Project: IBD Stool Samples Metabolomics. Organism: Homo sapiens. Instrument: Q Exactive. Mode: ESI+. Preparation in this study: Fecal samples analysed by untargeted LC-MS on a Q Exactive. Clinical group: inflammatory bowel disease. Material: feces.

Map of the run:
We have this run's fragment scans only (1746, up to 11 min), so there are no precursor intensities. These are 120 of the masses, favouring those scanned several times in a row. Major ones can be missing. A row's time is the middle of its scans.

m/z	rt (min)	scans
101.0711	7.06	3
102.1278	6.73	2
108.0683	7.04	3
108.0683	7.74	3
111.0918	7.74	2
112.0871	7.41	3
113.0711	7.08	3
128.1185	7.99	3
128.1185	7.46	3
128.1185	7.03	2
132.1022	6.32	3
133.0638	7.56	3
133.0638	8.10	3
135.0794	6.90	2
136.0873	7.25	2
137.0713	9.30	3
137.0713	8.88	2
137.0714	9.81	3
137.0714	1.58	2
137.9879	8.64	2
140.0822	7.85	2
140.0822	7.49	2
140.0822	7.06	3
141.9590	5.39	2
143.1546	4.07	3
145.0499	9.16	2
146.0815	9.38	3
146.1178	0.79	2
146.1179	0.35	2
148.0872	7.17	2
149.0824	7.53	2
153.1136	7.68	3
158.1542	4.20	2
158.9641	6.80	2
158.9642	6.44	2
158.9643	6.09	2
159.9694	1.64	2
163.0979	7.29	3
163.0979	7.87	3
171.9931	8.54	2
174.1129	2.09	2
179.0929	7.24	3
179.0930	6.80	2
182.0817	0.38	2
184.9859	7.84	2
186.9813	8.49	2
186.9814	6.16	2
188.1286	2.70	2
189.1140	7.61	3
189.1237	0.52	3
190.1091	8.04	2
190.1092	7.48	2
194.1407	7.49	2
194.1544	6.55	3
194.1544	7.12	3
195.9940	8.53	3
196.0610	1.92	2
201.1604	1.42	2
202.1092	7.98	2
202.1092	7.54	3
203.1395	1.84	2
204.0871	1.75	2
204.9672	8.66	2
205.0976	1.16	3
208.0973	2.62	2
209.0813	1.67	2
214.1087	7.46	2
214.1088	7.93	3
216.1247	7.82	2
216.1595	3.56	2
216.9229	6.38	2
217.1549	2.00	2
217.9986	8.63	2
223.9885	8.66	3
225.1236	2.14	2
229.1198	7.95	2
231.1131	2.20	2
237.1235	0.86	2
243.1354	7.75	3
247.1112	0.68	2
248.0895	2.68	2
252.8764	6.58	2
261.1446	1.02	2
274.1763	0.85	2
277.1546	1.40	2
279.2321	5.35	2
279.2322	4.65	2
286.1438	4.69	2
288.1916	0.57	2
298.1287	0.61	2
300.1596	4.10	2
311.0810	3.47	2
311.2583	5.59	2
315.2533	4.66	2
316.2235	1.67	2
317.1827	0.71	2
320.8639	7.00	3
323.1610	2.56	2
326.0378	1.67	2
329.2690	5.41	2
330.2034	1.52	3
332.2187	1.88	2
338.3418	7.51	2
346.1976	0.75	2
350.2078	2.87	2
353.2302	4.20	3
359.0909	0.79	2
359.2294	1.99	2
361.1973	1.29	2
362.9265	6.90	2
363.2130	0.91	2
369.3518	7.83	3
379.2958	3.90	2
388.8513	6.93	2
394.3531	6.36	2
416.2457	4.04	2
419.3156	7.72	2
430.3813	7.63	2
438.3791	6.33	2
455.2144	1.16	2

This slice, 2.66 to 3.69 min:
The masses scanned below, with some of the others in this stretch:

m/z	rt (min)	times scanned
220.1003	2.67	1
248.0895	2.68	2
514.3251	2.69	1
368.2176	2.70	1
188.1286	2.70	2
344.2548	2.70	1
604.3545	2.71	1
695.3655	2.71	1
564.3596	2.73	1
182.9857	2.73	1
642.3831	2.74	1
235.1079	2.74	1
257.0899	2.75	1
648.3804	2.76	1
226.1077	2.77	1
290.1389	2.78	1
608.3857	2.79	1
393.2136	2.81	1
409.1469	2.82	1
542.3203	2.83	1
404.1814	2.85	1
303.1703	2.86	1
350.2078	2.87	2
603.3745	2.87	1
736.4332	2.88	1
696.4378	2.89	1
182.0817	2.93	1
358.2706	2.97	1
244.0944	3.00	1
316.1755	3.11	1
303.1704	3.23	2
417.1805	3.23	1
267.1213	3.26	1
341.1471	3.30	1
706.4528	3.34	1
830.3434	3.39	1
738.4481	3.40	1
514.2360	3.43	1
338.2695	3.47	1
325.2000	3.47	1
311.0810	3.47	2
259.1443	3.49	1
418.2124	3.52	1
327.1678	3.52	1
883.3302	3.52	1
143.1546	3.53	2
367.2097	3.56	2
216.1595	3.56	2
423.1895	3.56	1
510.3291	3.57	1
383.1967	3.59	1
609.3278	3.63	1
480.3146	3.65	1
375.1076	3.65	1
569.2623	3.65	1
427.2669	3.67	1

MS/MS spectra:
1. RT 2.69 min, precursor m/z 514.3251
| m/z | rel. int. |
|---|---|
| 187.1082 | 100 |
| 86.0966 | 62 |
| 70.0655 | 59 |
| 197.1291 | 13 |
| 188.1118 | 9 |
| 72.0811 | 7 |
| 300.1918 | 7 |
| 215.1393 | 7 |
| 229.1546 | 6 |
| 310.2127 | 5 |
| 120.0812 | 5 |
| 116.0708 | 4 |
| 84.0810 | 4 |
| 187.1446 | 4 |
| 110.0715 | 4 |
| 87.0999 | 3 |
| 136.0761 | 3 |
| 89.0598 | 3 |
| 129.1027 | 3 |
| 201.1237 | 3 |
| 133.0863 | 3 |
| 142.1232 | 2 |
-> Ion formula probably C24H44N5O7+. (p = 0.67).
Peaks: 70.0655 C4H8N+; 72.0811 C4H10N+; 86.0966 C5H12N+; 120.0812 C8H10N+; 187.1082 C8H15N2O3+; 197.1291 C10H17N2O2+; 215.1393 C10H19N2O3+; 229.1546 C11H21N2O3+; 300.1918 C14H26N3O4+; 310.2127 C16H28N3O3+

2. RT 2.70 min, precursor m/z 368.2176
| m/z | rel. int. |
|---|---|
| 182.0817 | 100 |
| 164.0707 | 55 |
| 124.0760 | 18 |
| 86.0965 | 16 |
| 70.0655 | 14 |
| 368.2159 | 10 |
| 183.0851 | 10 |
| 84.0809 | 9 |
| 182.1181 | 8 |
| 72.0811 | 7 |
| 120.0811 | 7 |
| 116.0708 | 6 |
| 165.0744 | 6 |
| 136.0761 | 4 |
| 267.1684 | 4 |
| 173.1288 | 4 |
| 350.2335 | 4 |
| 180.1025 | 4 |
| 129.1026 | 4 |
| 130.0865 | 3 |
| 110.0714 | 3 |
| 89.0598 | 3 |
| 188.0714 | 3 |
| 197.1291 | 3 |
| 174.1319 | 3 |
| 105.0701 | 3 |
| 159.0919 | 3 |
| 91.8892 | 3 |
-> Ion formula probably C18H30N3O5+. This ion alone may not settle the call. (p = 0.69).
Peaks: 70.0655 C4H8N+; 72.0811 C4H10N+; 84.0809 C5H10N+; 86.0965 C5H12N+; 116.0708 C5H10NO2+; 120.0811 C8H10N+; 124.0760 C7H10NO+; 136.0761 C8H10NO+; 164.0707 C9H10NO2+; 173.1288 C8H17N2O2+; 182.0817 C9H12NO3+; 182.1181 C10H16NO2+; 368.2159 precursor

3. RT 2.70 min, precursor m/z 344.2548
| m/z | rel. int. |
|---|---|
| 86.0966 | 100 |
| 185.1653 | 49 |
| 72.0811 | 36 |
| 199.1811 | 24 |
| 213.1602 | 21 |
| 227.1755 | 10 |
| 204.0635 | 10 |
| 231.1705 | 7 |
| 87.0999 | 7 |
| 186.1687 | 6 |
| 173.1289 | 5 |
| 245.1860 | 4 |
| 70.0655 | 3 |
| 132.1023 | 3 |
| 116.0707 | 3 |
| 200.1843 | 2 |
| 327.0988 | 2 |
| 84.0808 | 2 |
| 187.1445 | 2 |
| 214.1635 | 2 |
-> Likely formula C17H33N3O4 ([M+H]+, ion C17H34N3O4+). (p = 0.98).
Ranked candidates for C17H33N3O4 [M+H]+: Val-Ile-Ile, CCC(C)C(NC(=O)C(NC(=O)C(N)C(C)C)C(C)CC)C(=O)O 0.06; Val-Ile-Leu, CCC(C)C(NC(=O)C(N)C(C)C)C(=O)NC(CC(C)C)C(=O)O 0.04; Val-Leu-Ile, CCC(C)C(NC(=O)C(CC(C)C)NC(=O)C(N)C(C)C)C(=O)O 0.03; something else 0.87
Peaks: 72.0811 C4H10N+; 86.0966 C5H12N+; 173.1289 C8H17N2O2+; 185.1653 C10H21N2O+; 199.1811 C11H23N2O+; 213.1602 C11H21N2O2+; 227.1755 C12H23N2O2+; 231.1705 C11H23N2O3+; 245.1860 C12H25N2O3+ (loss of C5H9NO)

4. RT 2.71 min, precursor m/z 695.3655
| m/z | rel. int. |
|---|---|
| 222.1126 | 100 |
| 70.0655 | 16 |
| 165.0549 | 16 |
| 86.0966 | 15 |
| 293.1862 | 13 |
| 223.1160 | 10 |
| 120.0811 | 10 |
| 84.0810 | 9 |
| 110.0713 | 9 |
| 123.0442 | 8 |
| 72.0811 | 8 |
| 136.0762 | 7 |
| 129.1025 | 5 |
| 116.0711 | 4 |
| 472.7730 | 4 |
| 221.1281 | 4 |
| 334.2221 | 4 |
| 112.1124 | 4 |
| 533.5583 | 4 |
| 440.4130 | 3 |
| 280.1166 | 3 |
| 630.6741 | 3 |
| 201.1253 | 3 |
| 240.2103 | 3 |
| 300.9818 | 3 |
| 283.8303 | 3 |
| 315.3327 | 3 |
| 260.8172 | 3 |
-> [M+H]+ of C37H50N4O9; a weak lead is NCCCN(CCCCN(CCCNC(=O)CCc1ccc(O)c(O)c1)C(=O)CCc1ccc(O)c(O)c1)C(=O)CCc1ccc(O)c(O)c1 or something close to it. (p = 0.52).
Ranked candidates for C37H50N4O9 [M+H]+: NCCCN(CCCCN(CCCNC(=O)CCc1ccc(O)c(O)c1)C(=O)CCc1ccc(O)c(O)c1)C(=O)CCc1ccc(O)c(O)c1 0.21; O=C(CCc1ccc(O)c(O)c1)NCCCNCCCCN(CCCNC(=O)CCc1ccc(O)c(O)c1)C(=O)CCc1ccc(O)c(O)c1 (in silico) 0.12; NCCCNCCCCNCCC(C(=O)CCc1ccc(O)c(O)c1)N(C(=O)CCc1ccc(O)c(O)c1)C(=O)CCc1ccc(O)c(O)c1 0.04; something else 0.63
Peaks: 70.0655 C4H8N+; 72.0811 C4H10N+; 84.0810 C5H10N+; 86.0966 C5H12N+; 110.0713 C5H8N3+; 116.0711 C5H10NO2+; 120.0811 C8H10N+; 123.0442 C7H7O2+; 129.1025 C6H13N2O+; 136.0762 C8H10NO+; 165.0549 C9H9O3+; 222.1126 C12H16NO3+; 293.1862 C16H25N2O3+

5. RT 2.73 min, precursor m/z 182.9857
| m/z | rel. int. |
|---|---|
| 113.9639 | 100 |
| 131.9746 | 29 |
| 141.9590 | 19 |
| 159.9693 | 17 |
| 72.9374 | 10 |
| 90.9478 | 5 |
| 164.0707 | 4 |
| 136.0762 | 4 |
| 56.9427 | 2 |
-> Likely inorganic or metal-containing ion. (p = 0.80)

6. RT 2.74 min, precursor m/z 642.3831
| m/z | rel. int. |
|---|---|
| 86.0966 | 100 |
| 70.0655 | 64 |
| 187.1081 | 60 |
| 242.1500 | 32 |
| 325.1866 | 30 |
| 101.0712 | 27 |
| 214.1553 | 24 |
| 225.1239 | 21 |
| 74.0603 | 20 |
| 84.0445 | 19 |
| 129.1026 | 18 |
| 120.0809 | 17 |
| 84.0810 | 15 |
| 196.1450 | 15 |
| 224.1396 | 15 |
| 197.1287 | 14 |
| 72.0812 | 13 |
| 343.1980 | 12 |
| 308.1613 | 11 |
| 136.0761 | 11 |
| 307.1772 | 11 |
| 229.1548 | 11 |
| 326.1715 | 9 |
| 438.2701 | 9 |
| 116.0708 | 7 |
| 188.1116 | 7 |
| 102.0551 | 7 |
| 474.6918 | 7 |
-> Likely formula C29H51N7O9 ([M+H]+, ion C29H52N7O9+). (p = 0.96).
Peaks: 70.0655 C4H8N+; 72.0812 C4H10N+; 74.0603 C3H8NO+; 84.0445 C4H6NO+; 84.0810 C5H10N+; 86.0966 C5H12N+; 101.0712 C4H9N2O+; 102.0551 C4H8NO2+; 116.0708 C5H10NO2+; 120.0809 C8H10N+; 129.1026 C6H13N2O+; 136.0761 C8H10NO+; 187.1081 C8H15N2O3+; 196.1450 C10H18N3O+; 197.1287 C10H17N2O2+; 214.1553 C10H20N3O2+; 224.1396 C11H18N3O2+; 225.1239 C11H17N2O3+; 229.1548 C11H21N2O3+; 242.1500 C11H20N3O3+; 307.1772 C15H23N4O3+; 308.1613 C15H22N3O4+; 326.1715 C15H24N3O5+; 438.2701 C20H40NO9+

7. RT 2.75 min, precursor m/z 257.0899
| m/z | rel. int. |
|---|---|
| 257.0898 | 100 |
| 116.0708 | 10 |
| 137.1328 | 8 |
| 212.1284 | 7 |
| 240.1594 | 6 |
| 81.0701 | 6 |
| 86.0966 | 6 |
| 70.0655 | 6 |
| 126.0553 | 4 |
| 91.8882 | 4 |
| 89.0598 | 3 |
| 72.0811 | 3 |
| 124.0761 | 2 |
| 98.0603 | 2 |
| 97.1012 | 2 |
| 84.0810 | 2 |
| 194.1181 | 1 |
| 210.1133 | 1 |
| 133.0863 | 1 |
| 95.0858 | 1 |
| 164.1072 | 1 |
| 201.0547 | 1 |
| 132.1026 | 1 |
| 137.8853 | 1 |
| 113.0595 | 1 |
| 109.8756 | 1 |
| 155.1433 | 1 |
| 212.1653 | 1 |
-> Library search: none. Formula: undetermined. Precursor loses C2H8NO4P to 116.0708. Low-mass fragments fit 164.1072 C10H14NO+, 133.0863 C6H13O3+, 132.1026 C6H14NO2+, 126.0553 C6H8NO2+, 124.0761 C7H10NO+, 116.0708 C5H10NO2+, 113.0595 C6H9O2+, 98.0603 C5H8NO+, 95.0858 C7H11+, 89.0598 C4H9O2+, 86.0966 C5H12N+, 84.0810 C5H10N+, 81.0701 C6H9+, 72.0811 C4H10N+, 70.0655 C4H8N+. Often a marker: 89.0598 (polyethylene glycol unit), 86.0966 (leucine or isoleucine immonium), 84.0810 (lysine or pipecolate immonium); isomers are possible.

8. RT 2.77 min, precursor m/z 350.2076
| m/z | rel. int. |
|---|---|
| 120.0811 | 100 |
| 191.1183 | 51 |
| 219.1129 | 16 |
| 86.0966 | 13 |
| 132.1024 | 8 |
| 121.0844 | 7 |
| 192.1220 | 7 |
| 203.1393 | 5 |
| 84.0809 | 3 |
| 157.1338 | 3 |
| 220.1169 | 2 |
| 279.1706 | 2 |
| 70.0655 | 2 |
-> Likely formula C18H27N3O4 ([M+H]+, ion C18H28N3O4+). (p = 0.98).
Ranked candidates for C18H27N3O4 [M+H]+: Ala-Phe-Leu, CC(C)CC(NC(=O)C(Cc1ccccc1)NC(=O)C(C)N)C(=O)O 0.16; Ala-Phe-Ile, CCC(C)C(NC(=O)C(Cc1ccccc1)NC(=O)C(C)N)C(=O)O 0.12; something else 0.72
Peaks: 86.0966 C5H12N+; 120.0811 C8H10N+; 132.1024 C6H14NO2+; 191.1183 C11H15N2O+; 203.1393 C9H19N2O3+; 219.1129 C12H15N2O2+

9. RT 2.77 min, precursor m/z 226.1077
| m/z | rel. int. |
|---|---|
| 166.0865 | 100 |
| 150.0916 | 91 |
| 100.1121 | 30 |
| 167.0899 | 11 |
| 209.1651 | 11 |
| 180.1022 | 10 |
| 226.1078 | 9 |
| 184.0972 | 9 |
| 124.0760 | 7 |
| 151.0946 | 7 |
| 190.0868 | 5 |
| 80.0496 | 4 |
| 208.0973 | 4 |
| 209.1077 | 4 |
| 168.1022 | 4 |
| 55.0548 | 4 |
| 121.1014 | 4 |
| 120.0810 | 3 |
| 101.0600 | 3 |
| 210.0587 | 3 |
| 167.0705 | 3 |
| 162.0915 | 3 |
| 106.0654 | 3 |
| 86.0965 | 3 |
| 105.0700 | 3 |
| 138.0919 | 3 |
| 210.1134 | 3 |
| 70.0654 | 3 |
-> Likely formula C11H15NO4 ([M+H]+, ion C11H16NO4+). (p = 0.93).
Ranked candidates for C11H15NO4 [M+H]+: O=C(O)CCCCn1cccc1C(=O)CO (in silico) 0.12; something else 0.88
Peaks: 80.0496 C5H6N+; 124.0760 C7H10NO+; 150.0916 C9H12NO+ (loss of C2H4O3); 166.0865 C9H12NO2+ (loss of C2H4O2); 180.1022 C10H14NO2+ (loss of CH2O2); 184.0972 C9H14NO3+ (loss of C2H2O); 190.0868 C11H12NO2+ (loss of 2 H2O); 208.0973 C11H14NO3+ (loss of H2O); 226.1078 precursor

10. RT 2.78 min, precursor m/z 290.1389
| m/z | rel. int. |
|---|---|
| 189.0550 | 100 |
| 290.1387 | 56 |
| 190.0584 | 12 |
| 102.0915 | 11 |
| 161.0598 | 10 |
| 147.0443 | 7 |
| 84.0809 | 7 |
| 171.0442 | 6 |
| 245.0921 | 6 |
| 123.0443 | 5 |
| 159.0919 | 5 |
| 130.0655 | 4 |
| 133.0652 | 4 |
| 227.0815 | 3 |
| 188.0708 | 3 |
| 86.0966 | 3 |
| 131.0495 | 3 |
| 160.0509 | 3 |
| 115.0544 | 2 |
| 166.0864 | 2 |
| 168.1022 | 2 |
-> Tentatively O=C(C=CC=Cc1ccc(O)c(O)c1)N1CCC(O)CC1 (C16H19NO4, [M+H]+). (p = 0.64).
Ranked candidates for C16H19NO4 [M+H]+: O=C(C=CC=Cc1ccc(O)c(O)c1)N1CCC(O)CC1 0.64; something else 0.36
Peaks: 84.0809 C5H10N+; 102.0915 C5H12NO+; 123.0443 C7H7O2+; 130.0655 C9H8N+; 147.0443 C9H7O2+; 161.0598 C10H9O2+; 171.0442 C11H7O2+; 189.0550 C11H9O3+; 290.1387 precursor

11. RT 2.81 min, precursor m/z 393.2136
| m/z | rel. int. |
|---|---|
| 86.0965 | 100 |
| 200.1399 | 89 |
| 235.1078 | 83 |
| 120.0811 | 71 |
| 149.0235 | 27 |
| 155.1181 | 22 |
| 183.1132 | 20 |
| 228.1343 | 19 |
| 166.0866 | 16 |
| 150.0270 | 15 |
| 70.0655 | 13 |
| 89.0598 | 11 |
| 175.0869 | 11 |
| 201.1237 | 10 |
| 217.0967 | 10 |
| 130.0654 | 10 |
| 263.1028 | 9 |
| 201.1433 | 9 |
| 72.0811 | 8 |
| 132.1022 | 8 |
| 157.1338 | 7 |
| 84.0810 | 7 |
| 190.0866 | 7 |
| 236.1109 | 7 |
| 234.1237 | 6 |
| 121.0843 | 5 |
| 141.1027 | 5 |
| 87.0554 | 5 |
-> [M+H]+ of C19H28N4O5; a weak lead is Leu-Asn-Phe, CC(C)CC(N)C(=O)NC(CC(N)=O)C(=O)NC(Cc1ccccc1)C(=O)O or something close to it. (p = 0.52). Likely class: Polypeptides.
Peaks: 70.0655 C4H8N+; 72.0811 C4H10N+; 84.0810 C5H10N+; 86.0965 C5H12N+; 87.0554 C3H7N2O+; 120.0811 C8H10N+; 130.0654 C9H8N+; 132.1022 C6H14NO2+; 141.1027 C7H13N2O+; 149.0235 C8H5O3+; 155.1181 C8H15N2O+; 157.1338 C8H17N2O+; 166.0866 C9H12NO2+; 175.0869 C10H11N2O+; 183.1132 C9H15N2O2+; 190.0866 C11H12NO2+; 200.1399 C9H18N3O2+; 201.1237 C9H17N2O3+; 217.0967 C12H13N2O2+; 228.1343 C10H18N3O3+; 234.1237 C12H16N3O2+; 235.1078 C12H15N2O3+; 263.1028 C13H15N2O4+

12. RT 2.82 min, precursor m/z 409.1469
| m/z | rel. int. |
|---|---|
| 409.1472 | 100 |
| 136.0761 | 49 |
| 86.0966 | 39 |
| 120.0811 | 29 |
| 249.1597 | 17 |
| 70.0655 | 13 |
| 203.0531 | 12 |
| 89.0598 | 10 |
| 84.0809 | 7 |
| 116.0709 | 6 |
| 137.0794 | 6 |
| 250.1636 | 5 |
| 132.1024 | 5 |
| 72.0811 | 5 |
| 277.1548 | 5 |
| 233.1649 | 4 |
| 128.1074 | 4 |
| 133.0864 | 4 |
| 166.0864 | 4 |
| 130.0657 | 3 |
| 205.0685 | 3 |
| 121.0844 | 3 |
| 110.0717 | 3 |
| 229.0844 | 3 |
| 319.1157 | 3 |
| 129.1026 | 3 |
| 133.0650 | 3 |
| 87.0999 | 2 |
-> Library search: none. Ranked ion formulas (unconfirmed): C16H21N6O7+, score 0.39. Low-mass fragments fit 136.0761 C8H10NO+, 133.0864 C6H13O3+, 132.1024 C6H14NO2+, 130.0657 C9H8N+, 129.1026 C6H13N2O+, 128.1074 C7H14NO+, 120.0811 C8H10N+, 116.0709 C5H10NO2+, 110.0717 C5H8N3+, 89.0598 C4H9O2+, 86.0966 C5H12N+, 84.0809 C5H10N+, 72.0811 C4H10N+, 70.0655 C4H8N+. Often a marker: 136.0761 (tyrosine immonium), 120.0811 (phenylalanine immonium), 89.0598 (polyethylene glycol unit); isomers are possible.

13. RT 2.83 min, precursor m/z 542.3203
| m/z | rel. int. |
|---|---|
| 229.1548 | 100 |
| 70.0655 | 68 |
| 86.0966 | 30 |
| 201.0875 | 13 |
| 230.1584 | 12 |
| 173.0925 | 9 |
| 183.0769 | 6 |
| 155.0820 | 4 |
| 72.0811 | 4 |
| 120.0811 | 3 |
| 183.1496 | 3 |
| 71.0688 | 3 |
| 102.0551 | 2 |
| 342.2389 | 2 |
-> Ion formula probably C25H44N5O8+. (p = 0.90).
Peaks: 70.0655 C4H8N+; 86.0966 C5H12N+; 155.0820 C7H11N2O2+; 173.0925 C7H13N2O3+; 183.0769 C8H11N2O3+; 201.0875 C8H13N2O4+; 229.1548 C11H21N2O3+

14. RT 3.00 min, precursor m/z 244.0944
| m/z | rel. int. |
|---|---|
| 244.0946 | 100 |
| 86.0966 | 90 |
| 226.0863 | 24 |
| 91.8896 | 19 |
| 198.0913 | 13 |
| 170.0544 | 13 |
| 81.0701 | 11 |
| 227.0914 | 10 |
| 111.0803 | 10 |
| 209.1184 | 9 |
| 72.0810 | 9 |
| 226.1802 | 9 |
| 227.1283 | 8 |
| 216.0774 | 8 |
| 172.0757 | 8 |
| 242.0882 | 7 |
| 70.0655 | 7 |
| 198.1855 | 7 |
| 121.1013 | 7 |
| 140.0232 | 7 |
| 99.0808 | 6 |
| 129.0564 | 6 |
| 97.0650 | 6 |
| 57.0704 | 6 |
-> Ion formula probably C12H15NNaO3+. A better scan would help confirm this. (p = 0.69).
Ranked candidates for C12H15NO3 [M+Na]+: Metaxalone, Cc1cc(C)cc(OCC2CN=C(O)O2)c1 0.21; something else 0.79
Peaks: 57.0704 C4H9+; 70.0655 C4H8N+; 72.0810 C4H10N+; 81.0701 C6H9+; 86.0966 C5H12N+; 97.0650 C6H9O+; 99.0808 C6H11O+; 111.0803 C7H11O+; 121.1013 C9H13+; 172.0757 C11H10NO+

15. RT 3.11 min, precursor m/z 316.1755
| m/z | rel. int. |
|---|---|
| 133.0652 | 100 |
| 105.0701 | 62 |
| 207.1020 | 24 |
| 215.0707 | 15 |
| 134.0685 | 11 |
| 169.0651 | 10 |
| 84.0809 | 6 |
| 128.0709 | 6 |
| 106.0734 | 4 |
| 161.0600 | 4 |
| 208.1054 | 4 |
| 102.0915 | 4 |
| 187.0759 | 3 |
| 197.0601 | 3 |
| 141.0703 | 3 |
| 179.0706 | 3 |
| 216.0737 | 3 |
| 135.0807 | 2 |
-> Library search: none. Ranked ion formulas (unconfirmed): C15H26NO6+, score 0.56. If C15H26NO6+: assigned product ions: 207.1020 C12H15O3+, 169.0651 C12H9O+, 161.0600 C10H9O2+, 133.0652 C9H9O+, 128.0709 C6H10NO2+, 105.0701 C8H9+, 84.0809 C5H10N+.

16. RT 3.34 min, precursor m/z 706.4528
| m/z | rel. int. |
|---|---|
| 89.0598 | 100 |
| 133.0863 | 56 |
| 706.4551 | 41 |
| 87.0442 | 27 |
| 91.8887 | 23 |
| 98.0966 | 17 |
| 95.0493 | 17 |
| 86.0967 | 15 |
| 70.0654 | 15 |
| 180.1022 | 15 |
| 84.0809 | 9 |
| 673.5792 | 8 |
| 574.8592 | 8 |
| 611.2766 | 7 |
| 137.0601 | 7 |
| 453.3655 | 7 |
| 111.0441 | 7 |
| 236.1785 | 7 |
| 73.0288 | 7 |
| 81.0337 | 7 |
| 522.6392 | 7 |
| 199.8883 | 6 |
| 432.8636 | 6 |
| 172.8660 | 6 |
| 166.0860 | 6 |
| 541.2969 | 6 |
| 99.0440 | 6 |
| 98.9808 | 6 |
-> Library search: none. Ranked ion formulas (unconfirmed): C39H64NO10+, score 0.64. If C39H64NO10+: fragment formulas: 180.1022 C10H14NO2+, 166.0860 C9H12NO2+, 137.0601 C8H9O2+, 111.0441 C6H7O2+, 99.0440 C5H7O2+, 95.0493 C6H7O+, 87.0442 C4H7O2+, 81.0337 C5H5O+, 73.0288 C3H5O2+.

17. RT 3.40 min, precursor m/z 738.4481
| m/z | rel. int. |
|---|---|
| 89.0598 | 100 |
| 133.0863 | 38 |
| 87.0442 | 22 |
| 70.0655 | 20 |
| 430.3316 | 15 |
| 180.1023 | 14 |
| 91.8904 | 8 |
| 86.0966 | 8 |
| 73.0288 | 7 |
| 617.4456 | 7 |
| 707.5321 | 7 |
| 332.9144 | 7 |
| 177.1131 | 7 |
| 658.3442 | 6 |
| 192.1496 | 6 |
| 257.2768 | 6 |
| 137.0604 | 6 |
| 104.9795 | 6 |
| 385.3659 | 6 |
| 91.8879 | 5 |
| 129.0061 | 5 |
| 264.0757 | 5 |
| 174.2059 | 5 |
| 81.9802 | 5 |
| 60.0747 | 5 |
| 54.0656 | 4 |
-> Ion formula probably C32H68NO17+. The call may need more than this one scan. (p = 0.53).
Ranked candidates for C32H64O17 [M+NH4]+: CC(=O)OCCOCCOCCOCCOCCOCCOCCOCCOCCOCCOCCOCCOCCOCCOCCO 0.20; something else 0.80
Peaks: 73.0288 C3H5O2+; 87.0442 C4H7O2+; 89.0598 C4H9O2+; 133.0863 C6H13O3+; 137.0604 C8H9O2+; 177.1131 C8H17O4+; 180.1023 C10H14NO2+

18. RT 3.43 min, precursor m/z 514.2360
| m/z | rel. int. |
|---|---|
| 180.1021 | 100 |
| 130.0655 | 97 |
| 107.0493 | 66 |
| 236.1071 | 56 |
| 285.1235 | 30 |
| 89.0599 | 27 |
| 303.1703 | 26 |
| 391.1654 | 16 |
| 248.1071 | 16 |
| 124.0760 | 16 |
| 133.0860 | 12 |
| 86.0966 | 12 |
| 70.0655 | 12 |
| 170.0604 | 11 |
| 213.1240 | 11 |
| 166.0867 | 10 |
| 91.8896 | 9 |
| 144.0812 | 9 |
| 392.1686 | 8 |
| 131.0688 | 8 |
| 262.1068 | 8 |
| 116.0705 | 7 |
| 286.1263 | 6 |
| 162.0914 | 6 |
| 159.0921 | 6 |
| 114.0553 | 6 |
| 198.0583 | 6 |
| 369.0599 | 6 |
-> Ion formula probably C30H32N3O5+. A better scan would help confirm this. (p = 0.78).
Peaks: 70.0655 C4H8N+; 86.0966 C5H12N+; 107.0493 C7H7O+; 114.0553 C5H8NO2+; 116.0705 C5H10NO2+; 124.0760 C7H10NO+; 130.0655 C9H8N+; 144.0812 C10H10N+; 159.0921 C10H11N2+; 162.0914 C10H12NO+; 166.0867 C9H12NO2+; 170.0604 C11H8NO+; 180.1021 C10H14NO2+; 213.1240 C10H17N2O3+; 236.1071 C16H14NO+; 248.1071 C17H14NO+; 285.1235 C16H17N2O3+; 303.1703 C17H23N2O3+; 391.1654 C23H23N2O4+

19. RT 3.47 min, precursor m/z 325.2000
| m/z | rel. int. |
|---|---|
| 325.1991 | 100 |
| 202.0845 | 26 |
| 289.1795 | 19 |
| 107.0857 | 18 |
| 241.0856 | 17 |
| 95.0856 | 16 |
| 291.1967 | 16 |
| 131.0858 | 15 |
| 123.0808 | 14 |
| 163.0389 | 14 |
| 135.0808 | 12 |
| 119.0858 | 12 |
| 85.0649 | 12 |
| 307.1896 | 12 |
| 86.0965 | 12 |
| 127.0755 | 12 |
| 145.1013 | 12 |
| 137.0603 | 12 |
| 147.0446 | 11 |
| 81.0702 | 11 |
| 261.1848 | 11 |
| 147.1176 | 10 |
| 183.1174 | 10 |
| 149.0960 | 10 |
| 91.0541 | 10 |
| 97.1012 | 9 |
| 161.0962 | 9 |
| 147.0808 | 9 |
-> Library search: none. Formula: undetermined. Precursor loses H2O to 307.1896, 2 H2O to 289.1795, CH2O2 + H2O to 261.1848. Low-mass fragments fit 149.0960 C10H13O+, 147.1176 C11H15+, 145.1013 C11H13+, 137.0603 C8H9O2+, 135.0808 C9H11O+, 131.0858 C10H11+, 127.0755 C7H11O2+, 123.0808 C8H11O+, 119.0858 C9H11+, 107.0857 C8H11+, 97.1012 C7H13+, 95.0856 C7H11+, 91.0541 C7H7+, 86.0965 C5H12N+, 85.0649 C5H9O+, 81.0702 C6H9+. Often a marker: 91.0541 (benzyl or tropylium), 86.0965 (leucine or isoleucine immonium); isomers are possible.

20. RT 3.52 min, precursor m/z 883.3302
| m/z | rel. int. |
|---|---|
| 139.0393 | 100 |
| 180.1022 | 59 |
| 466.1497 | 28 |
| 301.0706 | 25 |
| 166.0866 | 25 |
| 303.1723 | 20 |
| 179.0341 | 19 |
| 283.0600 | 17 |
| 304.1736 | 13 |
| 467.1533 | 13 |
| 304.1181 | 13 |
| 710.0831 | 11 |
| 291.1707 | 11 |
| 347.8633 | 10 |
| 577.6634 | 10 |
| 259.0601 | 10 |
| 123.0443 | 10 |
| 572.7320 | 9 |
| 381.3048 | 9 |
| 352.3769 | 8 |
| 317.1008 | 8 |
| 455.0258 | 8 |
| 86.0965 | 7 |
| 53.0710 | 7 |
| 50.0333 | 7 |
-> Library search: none. Formula: undetermined. Low-mass fragments fit 166.0866 C9H12NO2+, 139.0393 C7H7O3+, 123.0443 C7H7O2+, 86.0965 C5H12N+.

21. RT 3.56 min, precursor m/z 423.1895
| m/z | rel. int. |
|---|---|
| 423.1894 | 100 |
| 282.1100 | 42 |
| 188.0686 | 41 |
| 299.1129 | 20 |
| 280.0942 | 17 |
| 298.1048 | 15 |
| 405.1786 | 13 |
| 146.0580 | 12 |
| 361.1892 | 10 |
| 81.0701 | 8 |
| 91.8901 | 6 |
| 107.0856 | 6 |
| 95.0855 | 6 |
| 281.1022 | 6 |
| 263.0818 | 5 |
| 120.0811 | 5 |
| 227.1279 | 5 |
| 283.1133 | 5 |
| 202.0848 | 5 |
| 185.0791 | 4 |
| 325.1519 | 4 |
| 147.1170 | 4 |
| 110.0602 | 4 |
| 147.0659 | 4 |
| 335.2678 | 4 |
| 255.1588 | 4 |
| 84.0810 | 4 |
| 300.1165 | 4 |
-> Ion formula probably C22H28N2NaO5+. This ion alone may not settle the call. (p = 0.65).
Peaks: 81.0701 C6H9+; 84.0810 C5H10N+; 95.0855 C7H11+; 107.0856 C8H11+; 110.0602 C6H8NO+; 120.0811 C8H10N+; 146.0580 C7H9NNaO+; 147.0659 C6H11O4+; 147.1170 C11H15+; 185.0791 C7H14NaO4+; 188.0686 C9H11NNaO2+; 202.0848 C10H13NNaO2+; 227.1279 C12H19O4+; 255.1588 C14H23O4+; 280.0942 C15H15NNaO3+; 281.1022 C15H16NNaO3+•; 282.1100 C15H17NNaO3+; 298.1048 C15H17NNaO4+; 299.1129 C15H18NNaO4+•; 325.1519 C17H22N2NaO3+ (loss of C5H6O2); 361.1892 C21H26N2NaO2+ (loss of CH2O3); 405.1786 C22H26N2NaO4+ (loss of H2O); 423.1894 precursor

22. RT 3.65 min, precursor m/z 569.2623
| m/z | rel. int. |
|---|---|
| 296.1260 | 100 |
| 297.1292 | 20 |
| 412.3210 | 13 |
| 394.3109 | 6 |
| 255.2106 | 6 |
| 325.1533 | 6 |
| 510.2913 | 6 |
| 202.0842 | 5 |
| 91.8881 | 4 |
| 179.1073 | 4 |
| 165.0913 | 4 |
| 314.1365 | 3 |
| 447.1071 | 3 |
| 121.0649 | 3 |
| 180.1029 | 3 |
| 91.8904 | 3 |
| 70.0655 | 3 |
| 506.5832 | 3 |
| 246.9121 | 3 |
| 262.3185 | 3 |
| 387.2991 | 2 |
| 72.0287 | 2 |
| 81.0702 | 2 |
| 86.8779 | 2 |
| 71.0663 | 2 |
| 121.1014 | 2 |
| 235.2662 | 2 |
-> Ion formula probably C32H38N2NaO6+. This ion alone may not settle the call. (p = 0.89).
Peaks: 202.0842 C10H13NNaO2+; 255.2106 C19H27+; 296.1260 C16H19NNaO3+; 325.1533 C17H22N2NaO3+

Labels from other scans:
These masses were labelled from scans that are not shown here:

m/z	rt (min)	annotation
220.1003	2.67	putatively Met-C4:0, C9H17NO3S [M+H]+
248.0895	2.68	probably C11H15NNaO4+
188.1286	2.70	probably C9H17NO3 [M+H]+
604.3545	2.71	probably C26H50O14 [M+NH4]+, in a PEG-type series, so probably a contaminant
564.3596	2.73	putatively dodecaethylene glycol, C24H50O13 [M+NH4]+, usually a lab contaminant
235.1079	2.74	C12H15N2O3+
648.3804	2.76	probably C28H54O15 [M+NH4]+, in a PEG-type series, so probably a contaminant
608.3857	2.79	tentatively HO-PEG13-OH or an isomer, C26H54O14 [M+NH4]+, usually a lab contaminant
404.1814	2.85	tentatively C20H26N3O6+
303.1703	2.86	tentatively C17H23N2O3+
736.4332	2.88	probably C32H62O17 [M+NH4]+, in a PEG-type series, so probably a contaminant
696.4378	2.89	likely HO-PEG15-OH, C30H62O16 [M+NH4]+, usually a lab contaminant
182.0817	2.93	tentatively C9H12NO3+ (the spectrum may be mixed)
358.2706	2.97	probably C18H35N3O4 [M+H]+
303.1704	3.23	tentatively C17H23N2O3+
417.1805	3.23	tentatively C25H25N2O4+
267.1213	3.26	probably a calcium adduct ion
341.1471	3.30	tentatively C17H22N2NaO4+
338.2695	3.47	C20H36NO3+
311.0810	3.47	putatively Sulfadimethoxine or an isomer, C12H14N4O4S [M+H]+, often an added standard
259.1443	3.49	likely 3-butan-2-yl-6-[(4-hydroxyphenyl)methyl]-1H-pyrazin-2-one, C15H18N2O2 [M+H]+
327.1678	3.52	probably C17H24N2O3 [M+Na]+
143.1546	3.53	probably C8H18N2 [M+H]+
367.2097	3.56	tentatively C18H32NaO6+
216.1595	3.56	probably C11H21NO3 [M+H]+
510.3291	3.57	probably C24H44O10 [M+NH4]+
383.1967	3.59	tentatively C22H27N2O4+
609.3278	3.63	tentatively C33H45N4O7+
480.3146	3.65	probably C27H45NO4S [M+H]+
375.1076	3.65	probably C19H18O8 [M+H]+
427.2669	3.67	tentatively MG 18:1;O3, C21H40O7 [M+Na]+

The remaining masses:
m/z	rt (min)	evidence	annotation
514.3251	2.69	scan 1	tentatively C24H44N5O7+
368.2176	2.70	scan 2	tentatively C18H30N3O5+
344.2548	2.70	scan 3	probably C17H33N3O4 [M+H]+
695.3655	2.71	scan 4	tentatively NCCCN(CCCCN(CCCNC(=O)CCc1ccc(O)c(O)c1)C(=O)CCc1ccc(O)c(O)c1)C(=O)CCc1ccc(O)c(O)c1 or an isomer, C37H50N4O9 [M+H]+
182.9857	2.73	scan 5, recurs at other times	probably an inorganic or metal-containing ion (perhaps background, or a peak's tail)
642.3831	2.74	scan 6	probably C29H51N7O9 [M+H]+
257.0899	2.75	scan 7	unknown
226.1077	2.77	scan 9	probably C11H15NO4 [M+H]+
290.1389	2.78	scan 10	tentatively O=C(C=CC=Cc1ccc(O)c(O)c1)N1CCC(O)CC1, C16H19NO4 [M+H]+
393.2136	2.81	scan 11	tentatively Leu-Asn-Phe or an isomer, C19H28N4O5 [M+H]+
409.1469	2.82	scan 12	unknown
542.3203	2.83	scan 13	tentatively C25H44N5O8+
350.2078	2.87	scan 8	probably C18H27N3O4 [M+H]+
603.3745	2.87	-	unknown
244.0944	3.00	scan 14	tentatively C12H15NNaO3+
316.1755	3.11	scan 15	unknown
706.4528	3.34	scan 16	unknown
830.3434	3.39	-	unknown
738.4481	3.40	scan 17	tentatively C32H68NO17+
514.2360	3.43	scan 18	tentatively C30H32N3O5+
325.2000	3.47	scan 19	unknown
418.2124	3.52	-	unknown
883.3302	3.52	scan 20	unknown
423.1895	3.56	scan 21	tentatively C22H28N2NaO5+
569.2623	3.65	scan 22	tentatively C32H38N2NaO6+